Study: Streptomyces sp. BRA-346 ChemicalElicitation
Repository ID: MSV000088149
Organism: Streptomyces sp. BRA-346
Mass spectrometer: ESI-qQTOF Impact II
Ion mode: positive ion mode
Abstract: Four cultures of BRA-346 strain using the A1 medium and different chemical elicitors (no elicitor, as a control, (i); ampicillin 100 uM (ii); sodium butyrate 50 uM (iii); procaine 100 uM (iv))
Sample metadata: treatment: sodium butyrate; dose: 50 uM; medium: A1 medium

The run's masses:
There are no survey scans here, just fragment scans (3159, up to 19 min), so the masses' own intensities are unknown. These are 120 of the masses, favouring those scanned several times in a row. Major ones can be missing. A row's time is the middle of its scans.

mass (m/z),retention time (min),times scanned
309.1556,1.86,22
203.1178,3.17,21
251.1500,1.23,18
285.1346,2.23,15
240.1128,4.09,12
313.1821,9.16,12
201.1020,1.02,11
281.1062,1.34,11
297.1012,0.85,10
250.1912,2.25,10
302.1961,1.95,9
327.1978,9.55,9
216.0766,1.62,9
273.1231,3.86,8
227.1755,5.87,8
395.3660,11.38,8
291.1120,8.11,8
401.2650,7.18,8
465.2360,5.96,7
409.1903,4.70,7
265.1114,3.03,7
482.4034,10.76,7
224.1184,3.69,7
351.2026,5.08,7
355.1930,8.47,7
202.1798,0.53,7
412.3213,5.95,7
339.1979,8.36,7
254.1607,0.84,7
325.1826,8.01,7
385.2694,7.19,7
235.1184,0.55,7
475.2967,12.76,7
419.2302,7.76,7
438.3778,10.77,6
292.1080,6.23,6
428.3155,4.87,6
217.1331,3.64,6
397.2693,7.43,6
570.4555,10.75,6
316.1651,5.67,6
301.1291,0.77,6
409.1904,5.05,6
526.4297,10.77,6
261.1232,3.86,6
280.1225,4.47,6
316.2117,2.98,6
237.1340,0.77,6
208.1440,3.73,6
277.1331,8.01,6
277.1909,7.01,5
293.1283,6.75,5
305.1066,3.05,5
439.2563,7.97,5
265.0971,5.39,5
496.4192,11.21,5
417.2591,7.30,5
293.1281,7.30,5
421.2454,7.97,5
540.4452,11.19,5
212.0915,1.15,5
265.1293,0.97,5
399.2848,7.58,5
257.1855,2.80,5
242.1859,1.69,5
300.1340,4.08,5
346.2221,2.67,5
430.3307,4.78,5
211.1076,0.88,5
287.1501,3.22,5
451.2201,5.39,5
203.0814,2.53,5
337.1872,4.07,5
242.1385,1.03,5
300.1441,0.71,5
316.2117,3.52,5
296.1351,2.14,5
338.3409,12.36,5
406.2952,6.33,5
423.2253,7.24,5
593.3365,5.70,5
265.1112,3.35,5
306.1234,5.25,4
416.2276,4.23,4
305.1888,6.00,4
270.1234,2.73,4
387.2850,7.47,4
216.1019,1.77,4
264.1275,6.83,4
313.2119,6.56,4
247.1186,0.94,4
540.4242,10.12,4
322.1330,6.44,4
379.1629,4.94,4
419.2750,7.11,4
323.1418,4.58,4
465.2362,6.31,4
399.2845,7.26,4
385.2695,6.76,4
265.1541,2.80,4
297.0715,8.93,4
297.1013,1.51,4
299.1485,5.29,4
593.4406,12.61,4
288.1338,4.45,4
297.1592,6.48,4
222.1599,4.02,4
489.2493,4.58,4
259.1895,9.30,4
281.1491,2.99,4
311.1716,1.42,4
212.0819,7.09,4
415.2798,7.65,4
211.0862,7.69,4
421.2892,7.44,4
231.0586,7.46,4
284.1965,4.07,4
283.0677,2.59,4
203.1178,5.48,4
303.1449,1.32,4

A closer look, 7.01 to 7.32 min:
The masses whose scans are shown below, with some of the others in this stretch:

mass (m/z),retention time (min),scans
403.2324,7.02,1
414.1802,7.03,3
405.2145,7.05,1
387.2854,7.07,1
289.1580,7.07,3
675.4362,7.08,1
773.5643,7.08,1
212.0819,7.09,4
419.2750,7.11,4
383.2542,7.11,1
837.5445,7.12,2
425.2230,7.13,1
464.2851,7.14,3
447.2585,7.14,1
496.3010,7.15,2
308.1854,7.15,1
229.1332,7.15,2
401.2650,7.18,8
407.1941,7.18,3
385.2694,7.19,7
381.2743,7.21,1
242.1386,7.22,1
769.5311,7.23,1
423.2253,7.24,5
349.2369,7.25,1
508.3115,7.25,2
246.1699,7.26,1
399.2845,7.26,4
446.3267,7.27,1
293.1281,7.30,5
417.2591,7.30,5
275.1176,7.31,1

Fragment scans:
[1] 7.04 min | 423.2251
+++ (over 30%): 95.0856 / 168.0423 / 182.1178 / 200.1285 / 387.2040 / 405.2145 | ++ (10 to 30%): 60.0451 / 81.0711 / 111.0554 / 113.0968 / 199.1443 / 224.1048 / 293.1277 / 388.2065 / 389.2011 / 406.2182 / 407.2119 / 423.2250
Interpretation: Tentative composition C20H36KN2O5+. This ion alone may not settle the call.
Peak formulas, by exact mass:
  423.2250 = C20H36KN2O5+ (precursor)
  405.2145 = C20H34KN2O4+
  387.2040 = C20H32KN2O3+
  293.1277 = C13H22KN2O3+
  224.1048 = C10H19KNO2+
  200.1285 = C10H18NO3+
  199.1443 = C10H19N2O2+
  182.1178 = C10H16NO2+
  168.0423 = C6H11KNO2+
  113.0968 = C7H13O+
  111.0554 = C5H7N2O+
  95.0856 = C7H11+
  60.0451 = C2H6NO+

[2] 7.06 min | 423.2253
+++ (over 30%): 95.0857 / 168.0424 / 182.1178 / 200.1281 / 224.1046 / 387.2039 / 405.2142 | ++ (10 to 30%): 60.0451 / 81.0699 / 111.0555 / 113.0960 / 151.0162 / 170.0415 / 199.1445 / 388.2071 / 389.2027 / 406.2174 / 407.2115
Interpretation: Tentative composition C20H36KN2O5+. This ion alone may not settle the call.
Peak formulas, by exact mass:
  405.2142 = C20H34KN2O4+
  387.2039 = C20H32KN2O3+
  224.1046 = C10H19KNO2+
  200.1281 = C10H18NO3+
  199.1445 = C10H19N2O2+
  182.1178 = C10H16NO2+
  168.0424 = C6H11KNO2+
  151.0162 = C6H8KO2+
  113.0960 = C7H13O+
  111.0555 = C5H7N2O+
  95.0857 = C7H11+
  81.0699 = C6H9+
  60.0451 = C2H6NO+

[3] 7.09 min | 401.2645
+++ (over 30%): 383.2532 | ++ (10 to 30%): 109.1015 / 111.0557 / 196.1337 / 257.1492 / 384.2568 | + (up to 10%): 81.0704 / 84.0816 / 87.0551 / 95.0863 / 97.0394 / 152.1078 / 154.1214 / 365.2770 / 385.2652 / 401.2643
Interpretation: The ion is C20H37N2O6+.
Peak formulas, by exact mass:
  401.2643 = C20H37N2O6+ (precursor)
  383.2532 = C20H35N2O5+
  257.1492 = C12H21N2O4+
  196.1337 = C11H18NO2+
  152.1078 = C9H14NO+
  111.0557 = C5H7N2O+
  109.1015 = C8H13+
  97.0394 = C4H5N2O+
  95.0863 = C7H11+
  84.0816 = C5H10N+

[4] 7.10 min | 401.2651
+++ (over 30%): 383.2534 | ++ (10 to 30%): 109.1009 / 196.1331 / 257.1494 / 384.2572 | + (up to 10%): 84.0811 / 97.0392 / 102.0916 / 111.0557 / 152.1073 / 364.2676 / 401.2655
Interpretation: Likely formula C20H36N2O6 ([M+H]+, ion C20H37N2O6+).
Structure candidates for C20H36N2O6 [M+H]+, most likely first:
  44% CC(C)CCCCC(=O)NC(CO)C(=O)NC(CC(C)C)C(=O)C1(CO)CO1
  6% CC1(C)CC(C(=O)OCCOC(=O)C2CC(C)(C)N(O)C2(C)C)C(C)(C)N1O
  50% something else
Peak formulas, by exact mass:
  401.2655 = C20H37N2O6+ (precursor)
  383.2534 = C20H35N2O5+
  257.1494 = C12H21N2O4+
  196.1331 = C11H18NO2+
  152.1073 = C9H14NO+
  111.0557 = C5H7N2O+
  109.1009 = C8H13+
  102.0916 = C5H12NO+
  84.0811 = C5H10N+

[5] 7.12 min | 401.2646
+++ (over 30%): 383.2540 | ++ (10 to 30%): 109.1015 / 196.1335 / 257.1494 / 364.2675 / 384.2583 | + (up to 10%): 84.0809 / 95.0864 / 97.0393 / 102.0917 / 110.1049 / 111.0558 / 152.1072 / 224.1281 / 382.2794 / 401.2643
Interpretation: Likely formula C20H36N2O6 ([M+H]+, ion C20H37N2O6+).
Structure candidates for C20H36N2O6 [M+H]+, most likely first:
  44% CC(C)CCCCC(=O)NC(CO)C(=O)NC(CC(C)C)C(=O)C1(CO)CO1
  6% CC1(C)CC(C(=O)OCCOC(=O)C2CC(C)(C)N(O)C2(C)C)C(C)(C)N1O
  50% something else
Peak formulas, by exact mass:
  401.2643 = C20H37N2O6+ (precursor)
  383.2540 = C20H35N2O5+
  257.1494 = C12H21N2O4+
  224.1281 = C12H18NO3+
  196.1335 = C11H18NO2+
  152.1072 = C9H14NO+
  111.0558 = C5H7N2O+
  109.1015 = C8H13+
  102.0917 = C5H12NO+

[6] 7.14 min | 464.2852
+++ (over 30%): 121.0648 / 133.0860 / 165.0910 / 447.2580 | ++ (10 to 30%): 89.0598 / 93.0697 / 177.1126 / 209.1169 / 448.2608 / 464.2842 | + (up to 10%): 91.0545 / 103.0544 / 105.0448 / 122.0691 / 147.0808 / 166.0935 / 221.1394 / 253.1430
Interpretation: [M+NH4]+ of C22H38O9; best candidate, uncertain: OCCOCCOCCOCCOCCOCCOCCOCCOc1ccccc1. Class: Phenol ethers.
Structure candidates for C22H38O9 [M+NH4]+, most likely first:
  66% OCCOCCOCCOCCOCCOCCOCCOCCOc1ccccc1
  34% something else
Peak formulas, by exact mass:
  464.2842 = C22H42NO9+ (precursor)
  447.2580 = C22H39O9+
  253.1430 = C14H21O4+
  221.1394 = C10H21O5+
  209.1169 = C12H17O3+
  177.1126 = C8H17O4+
  165.0910 = C10H13O2+
  147.0808 = C10H11O+
  133.0860 = C6H13O3+
  121.0648 = C8H9O+
  103.0544 = C8H7+
  93.0697 = C7H9+
  91.0545 = C7H7+
  89.0598 = C4H9O2+

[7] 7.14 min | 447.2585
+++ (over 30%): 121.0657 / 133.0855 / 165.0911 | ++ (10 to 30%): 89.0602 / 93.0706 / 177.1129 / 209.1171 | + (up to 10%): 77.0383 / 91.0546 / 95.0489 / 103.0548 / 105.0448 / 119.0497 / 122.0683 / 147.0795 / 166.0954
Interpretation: Appears at about the same time as scan 6, and the two masses fit one molecule, C22H38O9, as [M+NH4]+ there and [M+H]+ here. [M+H]+ of C22H38O9; best candidate, uncertain: OCCOCCOCCOCCOCCOCCOCCOCCOc1ccccc1. Class: Phenol ethers.
Structure candidates for C22H38O9 [M+H]+, most likely first:
  61% OCCOCCOCCOCCOCCOCCOCCOCCOc1ccccc1
  39% something else
Peak formulas, by exact mass:
  209.1171 = C12H17O3+
  177.1129 = C8H17O4+
  165.0911 = C10H13O2+
  147.0795 = C10H11O+
  133.0855 = C6H13O3+
  121.0657 = C8H9O+
  103.0548 = C8H7+
  95.0489 = C6H7O+
  93.0706 = C7H9+
  91.0546 = C7H7+
  89.0602 = C4H9O2+
  77.0383 = C6H5+

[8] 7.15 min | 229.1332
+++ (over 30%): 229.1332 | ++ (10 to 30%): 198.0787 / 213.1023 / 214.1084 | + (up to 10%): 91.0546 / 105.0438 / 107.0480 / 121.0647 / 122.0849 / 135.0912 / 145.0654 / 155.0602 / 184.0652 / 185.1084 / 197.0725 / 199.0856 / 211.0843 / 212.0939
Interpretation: The ion is C14H17N2O+.
Structure candidates for C14H16N2O [M+H]+, most likely first:
  36% 4-[4-(dimethylamino)anilino]phenol, CN(C)c1ccc(Nc2ccc(O)cc2)cc1
  64% something else
Peak formulas, by exact mass:
  229.1332 = C14H17N2O+ (precursor)
  213.1023 = C13H13N2O+
  199.0856 = C12H11N2O+
  145.0654 = C10H9O+
  135.0912 = C8H11N2+
  91.0546 = C7H7+

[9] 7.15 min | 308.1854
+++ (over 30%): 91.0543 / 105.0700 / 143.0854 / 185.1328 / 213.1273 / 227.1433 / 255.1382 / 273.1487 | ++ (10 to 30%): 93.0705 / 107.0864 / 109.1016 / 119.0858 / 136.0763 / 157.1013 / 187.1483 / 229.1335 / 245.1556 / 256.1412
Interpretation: The ion is C17H26NO4+.
Peak formulas, by exact mass:
  273.1487 = C17H21O3+
  255.1382 = C17H19O2+
  227.1433 = C16H19O+
  213.1273 = C15H17O+
  187.1483 = C14H19+
  185.1328 = C14H17+
  157.1013 = C12H13+
  143.0854 = C11H11+
  136.0763 = C8H10NO+
  119.0858 = C9H11+
  109.1016 = C8H13+
  107.0864 = C8H11+
  105.0700 = C8H9+
  93.0705 = C7H9+
  91.0543 = C7H7+

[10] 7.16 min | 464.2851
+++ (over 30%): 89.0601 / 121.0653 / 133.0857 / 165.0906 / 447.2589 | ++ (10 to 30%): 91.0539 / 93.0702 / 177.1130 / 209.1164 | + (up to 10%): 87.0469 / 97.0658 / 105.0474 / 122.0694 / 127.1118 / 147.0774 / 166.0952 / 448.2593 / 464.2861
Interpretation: [M+NH4]+ of C22H38O9; best candidate, uncertain: OCCOCCOCCOCCOCCOCCOCCOCCOc1ccccc1. Class: Phenol ethers.
Structure candidates for C22H38O9 [M+NH4]+, most likely first:
  66% OCCOCCOCCOCCOCCOCCOCCOCCOc1ccccc1
  34% something else
Peak formulas, by exact mass:
  464.2861 = C22H42NO9+ (precursor)
  447.2589 = C22H39O9+
  209.1164 = C12H17O3+
  177.1130 = C8H17O4+
  165.0906 = C10H13O2+
  133.0857 = C6H13O3+
  127.1118 = C8H15O+
  121.0653 = C8H9O+
  93.0702 = C7H9+
  91.0539 = C7H7+
  89.0601 = C4H9O2+

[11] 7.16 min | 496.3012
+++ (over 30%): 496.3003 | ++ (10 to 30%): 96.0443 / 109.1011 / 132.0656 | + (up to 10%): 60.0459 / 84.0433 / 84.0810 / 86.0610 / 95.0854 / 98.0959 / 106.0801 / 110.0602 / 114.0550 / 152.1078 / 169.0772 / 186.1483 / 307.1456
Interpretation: Small ions: 152.1078 C9H14NO+, 132.0656 C5H10NO3+, 114.0550 C5H8NO2+, 110.0602 C6H8NO+, 109.1011 C8H13+, 98.0959 C6H12N+, 95.0854 C7H11+, 84.0810 C5H10N+.

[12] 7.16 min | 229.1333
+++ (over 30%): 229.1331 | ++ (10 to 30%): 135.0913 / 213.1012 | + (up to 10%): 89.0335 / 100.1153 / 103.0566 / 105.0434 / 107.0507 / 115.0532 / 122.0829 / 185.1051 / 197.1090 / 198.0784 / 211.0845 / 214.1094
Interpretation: Likely formula C14H16N2O ([M+H]+, ion C14H17N2O+). The call may need more than this one scan.
Peak formulas, by exact mass:
  229.1331 = C14H17N2O+ (precursor)
  214.1094 = C13H14N2O+•
  213.1012 = C13H13N2O+
  135.0913 = C8H11N2+
  122.0829 = C7H10N2+•
  115.0532 = C9H7+

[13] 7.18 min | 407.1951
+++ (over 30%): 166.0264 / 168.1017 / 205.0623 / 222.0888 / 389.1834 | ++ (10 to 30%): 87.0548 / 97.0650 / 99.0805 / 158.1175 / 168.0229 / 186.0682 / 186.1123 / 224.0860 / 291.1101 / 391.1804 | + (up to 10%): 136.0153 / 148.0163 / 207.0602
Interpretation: Neutral losses: H2O to 389.1834. Small ions: 99.0805 C6H11O+, 97.0650 C6H9O+, 87.0548 C3H7N2O+.

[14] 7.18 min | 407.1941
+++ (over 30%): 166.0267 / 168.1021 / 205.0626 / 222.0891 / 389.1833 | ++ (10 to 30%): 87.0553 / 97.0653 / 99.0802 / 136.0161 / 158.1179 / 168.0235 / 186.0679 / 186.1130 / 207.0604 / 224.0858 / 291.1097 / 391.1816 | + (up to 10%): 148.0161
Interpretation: Neutral losses: H2O to 389.1833. Small ions: 158.1179 C8H16NO2+, 97.0653 C6H9O+, 87.0553 C3H7N2O+.

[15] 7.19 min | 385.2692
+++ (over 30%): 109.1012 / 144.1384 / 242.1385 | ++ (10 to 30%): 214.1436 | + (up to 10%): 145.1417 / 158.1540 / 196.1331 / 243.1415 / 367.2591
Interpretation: The ion is C20H37N2O5+. Class: Carboxylic acids and derivatives. May be an in-source fragment.
Peak formulas, by exact mass:
  367.2591 = C20H35N2O4+
  242.1385 = C12H20NO4+
  214.1436 = C11H20NO3+
  196.1331 = C11H18NO2+
  158.1540 = C9H20NO+
  144.1384 = C8H18NO+
  109.1012 = C8H13+

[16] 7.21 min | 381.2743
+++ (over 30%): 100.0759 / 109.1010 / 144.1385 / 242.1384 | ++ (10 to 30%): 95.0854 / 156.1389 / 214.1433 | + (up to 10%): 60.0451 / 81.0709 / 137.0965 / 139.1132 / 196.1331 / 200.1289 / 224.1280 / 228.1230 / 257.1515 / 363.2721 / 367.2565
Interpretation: Tentative composition C21H37N2O4+.
Peak formulas, by exact mass:
  242.1384 = C12H20NO4+
  228.1230 = C11H18NO4+
  214.1433 = C11H20NO3+
  200.1289 = C10H18NO3+
  196.1331 = C11H18NO2+
  156.1389 = C9H18NO+
  144.1385 = C8H18NO+
  137.0965 = C9H13O+
  109.1010 = C8H13+
  100.0759 = C5H10NO+
  95.0854 = C7H11+
  60.0451 = C2H6NO+

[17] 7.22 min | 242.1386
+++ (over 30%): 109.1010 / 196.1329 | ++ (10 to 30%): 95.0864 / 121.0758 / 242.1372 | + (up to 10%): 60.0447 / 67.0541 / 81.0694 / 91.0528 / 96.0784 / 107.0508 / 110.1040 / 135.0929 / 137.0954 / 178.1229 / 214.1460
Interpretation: The ion is C12H20NO4+. Class: Carboxylic acids and derivatives.
Peak formulas, by exact mass:
  242.1372 = C12H20NO4+ (precursor)
  196.1329 = C11H18NO2+
  178.1229 = C11H16NO+
  137.0954 = C9H13O+
  109.1010 = C8H13+
  95.0864 = C7H11+
  81.0694 = C6H9+
  67.0541 = C5H7+
  60.0447 = C2H6NO+

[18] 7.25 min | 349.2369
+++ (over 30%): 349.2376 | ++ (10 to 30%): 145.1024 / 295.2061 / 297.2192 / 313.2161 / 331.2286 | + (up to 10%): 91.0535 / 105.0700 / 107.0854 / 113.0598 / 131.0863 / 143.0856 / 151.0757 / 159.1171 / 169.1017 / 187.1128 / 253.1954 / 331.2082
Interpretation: The ion is C21H33O4+.
Structure candidates for C21H32O4 [M+H]+, most likely first:
  26% Alfadolone, CC12CC(=O)C3C(CCC4CC(O)CCC43C)C1CCC2C(=O)CO
  17% CC(=O)C1(O)CCC2C3CCC4CC(O)CCC4(C)C3C(=O)CC21C
  4% 5beta-dihydrocorticosterone, CC12CC(O)C3C(CCC4CC(=O)CCC43C)C1CCC2C(=O)CO
  53% something else
Peak formulas, by exact mass:
  349.2376 = C21H33O4+ (precursor)
  313.2161 = C21H29O2+
  295.2061 = C21H27O+
  253.1954 = C19H25+
  169.1017 = C13H13+
  159.1171 = C12H15+
  151.0757 = C9H11O2+
  143.0856 = C11H11+
  131.0863 = C10H11+
  113.0598 = C6H9O2+
  107.0854 = C8H11+
  105.0700 = C8H9+
  91.0535 = C7H7+

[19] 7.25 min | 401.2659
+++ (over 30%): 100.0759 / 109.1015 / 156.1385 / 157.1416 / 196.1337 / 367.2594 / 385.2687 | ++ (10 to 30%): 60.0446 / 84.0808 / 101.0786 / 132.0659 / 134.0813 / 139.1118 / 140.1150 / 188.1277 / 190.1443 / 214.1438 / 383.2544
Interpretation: Likely formula C20H36N2O6 ([M+H]+, ion C20H37N2O6+). A better scan would help confirm this.
Structure candidates for C20H36N2O6 [M+H]+, most likely first:
  36% CC(C)CCCCC(=O)NC(CO)C(=O)NC(CC(C)C)C(=O)C1(CO)CO1
  5% CC1(C)CC(C(=O)OCCOC(=O)C2CC(C)(C)N(O)C2(C)C)C(C)(C)N1O
  59% something else
Peak formulas, by exact mass:
  383.2544 = C20H35N2O5+
  214.1438 = C11H20NO3+
  196.1337 = C11H18NO2+
  190.1443 = C9H20NO3+
  188.1277 = C9H18NO3+
  156.1385 = C9H18NO+
  139.1118 = C9H15O+
  134.0813 = C5H12NO3+
  132.0659 = C5H10NO3+
  109.1015 = C8H13+
  100.0759 = C5H10NO+
  84.0808 = C5H10N+
  60.0446 = C2H6NO+

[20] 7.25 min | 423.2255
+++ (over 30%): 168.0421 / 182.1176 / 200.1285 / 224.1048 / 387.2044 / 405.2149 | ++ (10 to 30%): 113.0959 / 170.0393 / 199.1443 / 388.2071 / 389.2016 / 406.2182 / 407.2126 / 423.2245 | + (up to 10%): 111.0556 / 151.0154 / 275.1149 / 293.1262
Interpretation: Likely formula C20H36N2O5 ([M+K]+, ion C20H36KN2O5+). This ion alone may not settle the call.
Peak formulas, by exact mass:
  423.2245 = C20H36KN2O5+ (precursor)
  405.2149 = C20H34KN2O4+
  387.2044 = C20H32KN2O3+
  293.1262 = C13H22KN2O3+
  275.1149 = C13H20KN2O2+
  224.1048 = C10H19KNO2+
  200.1285 = C10H18NO3+
  199.1443 = C10H19N2O2+
  182.1176 = C10H16NO2+
  168.0421 = C6H11KNO2+
  151.0154 = C6H8KO2+
  113.0959 = C7H13O+
  111.0556 = C5H7N2O+

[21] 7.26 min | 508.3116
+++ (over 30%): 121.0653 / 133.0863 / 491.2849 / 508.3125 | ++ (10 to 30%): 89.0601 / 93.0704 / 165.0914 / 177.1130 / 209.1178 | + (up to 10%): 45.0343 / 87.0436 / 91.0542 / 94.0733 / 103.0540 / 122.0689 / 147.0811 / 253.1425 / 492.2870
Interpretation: [M+NH4]+ of C24H42O10, probably OCCOCCOCCOCCOCCOCCOCCOCCOCCOc1ccccc1. Class: Phenol ethers.
Structure candidates for C24H42O10 [M+NH4]+, most likely first:
  75% OCCOCCOCCOCCOCCOCCOCCOCCOCCOc1ccccc1
  25% something else
Peak formulas, by exact mass:
  508.3125 = C24H46NO10+ (precursor)
  491.2849 = C24H43O10+
  253.1425 = C14H21O4+ (*CCOCCOCCOCCOc1ccccc1)
  209.1178 = C12H17O3+ (*CCOCCOCCOc1ccccc1)
  177.1130 = C8H17O4+ (*CCOCCOCCOCCO)
  165.0914 = C10H13O2+ (*CCOCCOc1ccccc1)
  147.0811 = C10H11O+
  133.0863 = C6H13O3+ (*CCOCCOCCO)
  121.0653 = C8H9O+ (*CCOc1ccccc1)
  93.0704 = C7H9+
  91.0542 = C7H7+
  89.0601 = C4H9O2+ (*CCOCCO)

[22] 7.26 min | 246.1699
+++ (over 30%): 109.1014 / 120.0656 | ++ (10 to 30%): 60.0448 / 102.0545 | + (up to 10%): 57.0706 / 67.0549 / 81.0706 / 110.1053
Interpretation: The ion is C12H24NO4+. Class: Carboxylic acids and derivatives.
Peak formulas, by exact mass:
  120.0656 = C4H10NO3+
  109.1014 = C8H13+
  102.0545 = C4H8NO2+
  81.0706 = C6H9+
  67.0549 = C5H7+
  60.0448 = C2H6NO+
  57.0706 = C4H9+

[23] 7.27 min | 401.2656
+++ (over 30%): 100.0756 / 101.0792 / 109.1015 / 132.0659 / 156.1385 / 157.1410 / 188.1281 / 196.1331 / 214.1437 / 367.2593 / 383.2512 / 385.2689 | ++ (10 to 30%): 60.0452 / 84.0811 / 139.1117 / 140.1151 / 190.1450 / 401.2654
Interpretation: Likely formula C20H36N2O6 ([M+H]+, ion C20H37N2O6+). A better scan would help confirm this.
Structure candidates for C20H36N2O6 [M+H]+, most likely first:
  36% CC(C)CCCCC(=O)NC(CO)C(=O)NC(CC(C)C)C(=O)C1(CO)CO1
  5% CC1(C)CC(C(=O)OCCOC(=O)C2CC(C)(C)N(O)C2(C)C)C(C)(C)N1O
  59% something else
Peak formulas, by exact mass:
  401.2654 = C20H37N2O6+ (precursor)
  214.1437 = C11H20NO3+
  196.1331 = C11H18NO2+
  188.1281 = C9H18NO3+
  156.1385 = C9H18NO+
  139.1117 = C9H15O+
  132.0659 = C5H10NO3+
  109.1015 = C8H13+
  100.0756 = C5H10NO+
  84.0811 = C5H10N+
  60.0452 = C2H6NO+

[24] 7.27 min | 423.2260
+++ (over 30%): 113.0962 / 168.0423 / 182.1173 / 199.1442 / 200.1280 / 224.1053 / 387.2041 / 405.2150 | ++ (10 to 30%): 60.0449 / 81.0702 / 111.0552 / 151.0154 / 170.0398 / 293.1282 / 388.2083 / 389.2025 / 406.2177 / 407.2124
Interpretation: Tentative composition C20H36KN2O5+. This ion alone may not settle the call.
Peak formulas, by exact mass:
  405.2150 = C20H34KN2O4+
  387.2041 = C20H32KN2O3+
  224.1053 = C10H19KNO2+
  200.1280 = C10H18NO3+
  199.1442 = C10H19N2O2+
  182.1173 = C10H16NO2+
  168.0423 = C6H11KNO2+
  151.0154 = C6H8KO2+
  113.0962 = C7H13O+
  111.0552 = C5H7N2O+
  81.0702 = C6H9+
  60.0449 = C2H6NO+

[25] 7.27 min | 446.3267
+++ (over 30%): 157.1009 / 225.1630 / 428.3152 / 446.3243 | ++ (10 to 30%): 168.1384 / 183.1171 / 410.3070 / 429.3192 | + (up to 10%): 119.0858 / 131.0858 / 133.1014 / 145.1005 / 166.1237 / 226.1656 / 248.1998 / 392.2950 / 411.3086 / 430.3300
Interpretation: The ion is C27H44NO4+.
Peak formulas, by exact mass:
  446.3243 = C27H44NO4+ (precursor)
  428.3152 = C27H42NO3+
  410.3070 = C27H40NO2+
  392.2950 = C27H38NO+
  248.1998 = C16H26NO+
  225.1630 = C17H21+
  183.1171 = C14H15+
  168.1384 = C10H18NO+
  157.1009 = C12H13+
  145.1005 = C11H13+
  133.1014 = C10H13+
  131.0858 = C10H11+
  119.0858 = C9H11+

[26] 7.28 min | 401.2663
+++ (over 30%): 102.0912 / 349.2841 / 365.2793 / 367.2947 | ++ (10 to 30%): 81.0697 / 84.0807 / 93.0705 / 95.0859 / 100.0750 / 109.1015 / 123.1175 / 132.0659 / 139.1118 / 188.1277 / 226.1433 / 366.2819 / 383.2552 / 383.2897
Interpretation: Tentative composition C20H37N2O6+. A better scan would help confirm this.

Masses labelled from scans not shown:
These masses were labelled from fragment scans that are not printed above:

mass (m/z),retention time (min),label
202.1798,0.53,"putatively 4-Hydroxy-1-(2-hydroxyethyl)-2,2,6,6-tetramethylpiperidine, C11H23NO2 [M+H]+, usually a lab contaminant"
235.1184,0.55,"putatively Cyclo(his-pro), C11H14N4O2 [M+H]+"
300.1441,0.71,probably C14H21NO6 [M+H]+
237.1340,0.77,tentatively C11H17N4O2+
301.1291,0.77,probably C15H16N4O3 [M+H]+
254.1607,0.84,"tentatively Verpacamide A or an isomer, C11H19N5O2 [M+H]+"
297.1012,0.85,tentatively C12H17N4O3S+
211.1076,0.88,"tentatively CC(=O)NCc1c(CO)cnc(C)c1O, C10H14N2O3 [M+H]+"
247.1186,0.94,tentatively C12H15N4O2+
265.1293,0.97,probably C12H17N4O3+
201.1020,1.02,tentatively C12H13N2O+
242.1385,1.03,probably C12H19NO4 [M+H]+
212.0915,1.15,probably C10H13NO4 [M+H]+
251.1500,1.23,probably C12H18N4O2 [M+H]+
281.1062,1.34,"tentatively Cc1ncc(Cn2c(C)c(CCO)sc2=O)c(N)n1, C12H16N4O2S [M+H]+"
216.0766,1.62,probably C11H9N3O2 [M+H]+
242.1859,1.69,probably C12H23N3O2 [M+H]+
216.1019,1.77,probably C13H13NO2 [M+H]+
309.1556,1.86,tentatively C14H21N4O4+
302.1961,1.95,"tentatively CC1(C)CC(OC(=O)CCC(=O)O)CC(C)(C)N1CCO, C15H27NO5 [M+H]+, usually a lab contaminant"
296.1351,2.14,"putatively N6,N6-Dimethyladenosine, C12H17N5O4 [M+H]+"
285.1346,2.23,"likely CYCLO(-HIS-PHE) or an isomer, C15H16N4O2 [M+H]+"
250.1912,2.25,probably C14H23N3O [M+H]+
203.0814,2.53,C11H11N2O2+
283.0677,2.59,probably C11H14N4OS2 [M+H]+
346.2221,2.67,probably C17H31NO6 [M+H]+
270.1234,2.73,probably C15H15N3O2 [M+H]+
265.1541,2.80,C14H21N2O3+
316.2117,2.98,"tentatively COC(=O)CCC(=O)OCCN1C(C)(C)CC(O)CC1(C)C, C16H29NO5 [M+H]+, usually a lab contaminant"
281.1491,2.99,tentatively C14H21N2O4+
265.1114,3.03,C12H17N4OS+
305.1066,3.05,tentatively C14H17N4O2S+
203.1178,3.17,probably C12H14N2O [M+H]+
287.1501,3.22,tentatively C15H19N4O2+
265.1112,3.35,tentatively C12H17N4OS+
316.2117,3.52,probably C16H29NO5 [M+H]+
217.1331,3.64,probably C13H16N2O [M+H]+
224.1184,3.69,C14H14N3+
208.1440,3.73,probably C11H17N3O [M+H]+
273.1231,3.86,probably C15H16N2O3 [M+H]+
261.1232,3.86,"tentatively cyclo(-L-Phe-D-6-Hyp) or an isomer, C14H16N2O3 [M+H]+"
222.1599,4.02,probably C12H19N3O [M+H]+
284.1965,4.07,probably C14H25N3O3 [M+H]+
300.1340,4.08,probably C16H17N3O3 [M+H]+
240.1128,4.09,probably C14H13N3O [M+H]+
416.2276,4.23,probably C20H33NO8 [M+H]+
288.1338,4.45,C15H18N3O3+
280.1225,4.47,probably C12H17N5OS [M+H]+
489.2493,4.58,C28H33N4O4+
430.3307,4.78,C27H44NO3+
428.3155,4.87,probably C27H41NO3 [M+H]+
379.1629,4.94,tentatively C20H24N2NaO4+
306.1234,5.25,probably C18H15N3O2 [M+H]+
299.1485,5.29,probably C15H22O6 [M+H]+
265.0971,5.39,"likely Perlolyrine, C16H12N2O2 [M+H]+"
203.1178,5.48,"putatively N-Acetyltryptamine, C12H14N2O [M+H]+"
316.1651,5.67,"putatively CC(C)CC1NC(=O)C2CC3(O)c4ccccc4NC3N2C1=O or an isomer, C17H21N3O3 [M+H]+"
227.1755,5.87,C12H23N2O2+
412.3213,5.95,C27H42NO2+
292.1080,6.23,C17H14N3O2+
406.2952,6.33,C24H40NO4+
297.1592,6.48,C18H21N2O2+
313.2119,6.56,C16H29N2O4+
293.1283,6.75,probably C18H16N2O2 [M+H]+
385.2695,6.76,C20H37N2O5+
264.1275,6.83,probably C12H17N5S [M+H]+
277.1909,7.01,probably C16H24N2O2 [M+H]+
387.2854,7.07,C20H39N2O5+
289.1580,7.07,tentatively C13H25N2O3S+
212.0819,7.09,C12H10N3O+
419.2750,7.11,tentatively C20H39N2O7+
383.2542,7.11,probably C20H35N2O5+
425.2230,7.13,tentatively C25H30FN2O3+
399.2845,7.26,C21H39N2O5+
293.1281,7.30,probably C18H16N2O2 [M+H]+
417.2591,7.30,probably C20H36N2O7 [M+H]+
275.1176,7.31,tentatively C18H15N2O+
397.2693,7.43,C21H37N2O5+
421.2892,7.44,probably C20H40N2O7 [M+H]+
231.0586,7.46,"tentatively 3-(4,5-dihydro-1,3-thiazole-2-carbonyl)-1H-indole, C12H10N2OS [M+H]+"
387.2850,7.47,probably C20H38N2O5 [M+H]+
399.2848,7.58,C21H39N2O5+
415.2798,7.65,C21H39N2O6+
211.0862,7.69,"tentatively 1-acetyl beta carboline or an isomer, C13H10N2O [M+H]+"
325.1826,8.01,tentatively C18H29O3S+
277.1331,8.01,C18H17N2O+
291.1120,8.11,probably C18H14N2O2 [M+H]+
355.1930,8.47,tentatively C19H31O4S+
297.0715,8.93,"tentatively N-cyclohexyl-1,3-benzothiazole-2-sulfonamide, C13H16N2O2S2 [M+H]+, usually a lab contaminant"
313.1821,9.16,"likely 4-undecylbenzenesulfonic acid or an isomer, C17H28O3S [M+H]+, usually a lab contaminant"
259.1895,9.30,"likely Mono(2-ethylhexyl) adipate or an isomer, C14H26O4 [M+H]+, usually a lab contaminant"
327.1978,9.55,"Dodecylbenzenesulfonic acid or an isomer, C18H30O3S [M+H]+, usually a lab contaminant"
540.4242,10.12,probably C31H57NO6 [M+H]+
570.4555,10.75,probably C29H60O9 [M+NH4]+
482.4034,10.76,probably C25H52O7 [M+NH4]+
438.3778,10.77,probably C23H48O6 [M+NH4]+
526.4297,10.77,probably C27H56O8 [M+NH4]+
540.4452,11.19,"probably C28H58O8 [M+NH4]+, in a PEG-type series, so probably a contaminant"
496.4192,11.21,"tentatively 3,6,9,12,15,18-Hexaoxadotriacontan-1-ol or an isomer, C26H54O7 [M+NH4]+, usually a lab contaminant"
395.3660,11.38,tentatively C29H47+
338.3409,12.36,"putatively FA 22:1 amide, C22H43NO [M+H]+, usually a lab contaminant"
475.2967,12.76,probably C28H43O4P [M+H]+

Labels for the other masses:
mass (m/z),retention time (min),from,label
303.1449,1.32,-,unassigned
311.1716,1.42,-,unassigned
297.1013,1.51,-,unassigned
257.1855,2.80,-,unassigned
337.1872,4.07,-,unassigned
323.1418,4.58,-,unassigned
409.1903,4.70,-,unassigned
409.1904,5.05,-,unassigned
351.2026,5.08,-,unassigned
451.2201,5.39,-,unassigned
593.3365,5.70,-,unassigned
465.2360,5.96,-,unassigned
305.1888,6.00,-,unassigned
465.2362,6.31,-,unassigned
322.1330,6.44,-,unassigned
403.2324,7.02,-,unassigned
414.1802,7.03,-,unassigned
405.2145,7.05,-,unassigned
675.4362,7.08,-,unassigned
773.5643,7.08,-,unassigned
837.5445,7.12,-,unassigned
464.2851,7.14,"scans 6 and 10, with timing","probably [M+NH4]+ of the molecule that gives 447.2585 (tentatively OCCOCCOCCOCCOCCOCCOCCOCCOc1ccccc1), usually a lab contaminant"
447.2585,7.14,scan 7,"tentatively OCCOCCOCCOCCOCCOCCOCCOCCOc1ccccc1, C22H38O9 [M+H]+, usually a lab contaminant"
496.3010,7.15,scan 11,unassigned
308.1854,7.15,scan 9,C17H26NO4+
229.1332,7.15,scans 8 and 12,probably C14H16N2O [M+H]+
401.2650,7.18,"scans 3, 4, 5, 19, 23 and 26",probably C20H36N2O6 [M+H]+
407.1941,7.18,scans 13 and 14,unassigned
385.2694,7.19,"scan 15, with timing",probably [M+H]+ of the molecule that gives 423.2253 (C20H36N2O5)
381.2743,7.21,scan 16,tentatively C21H37N2O4+
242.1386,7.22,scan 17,C12H20NO4+
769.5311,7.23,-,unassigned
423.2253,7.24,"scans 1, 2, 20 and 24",probably C20H36N2O5 [M+K]+
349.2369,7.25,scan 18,C21H33O4+
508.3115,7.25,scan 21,"likely OCCOCCOCCOCCOCCOCCOCCOCCOCCOc1ccccc1, C24H42O10 [M+NH4]+, usually a lab contaminant"
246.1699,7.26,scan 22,C12H24NO4+
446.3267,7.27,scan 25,C27H44NO4+
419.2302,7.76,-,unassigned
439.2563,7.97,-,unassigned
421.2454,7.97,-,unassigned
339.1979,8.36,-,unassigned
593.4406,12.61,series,"probably a PEG-type polymer or detergent, one of a series 44.026 Da apart in neutral mass"

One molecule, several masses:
- At 7.14 min, 2 masses probably come from one molecule, tentatively OCCOCCOCCOCCOCCOCCOCCOCCOc1ccccc1 (C22H38O9), usually a lab contaminant: 447.2585 [M+H]+ and 464.2851 [M+NH4]+.
- At 7.24 min, 2 masses probably come from one molecule, C20H36N2O5: 423.2253 [M+K]+ and 385.2694 [M+H]+.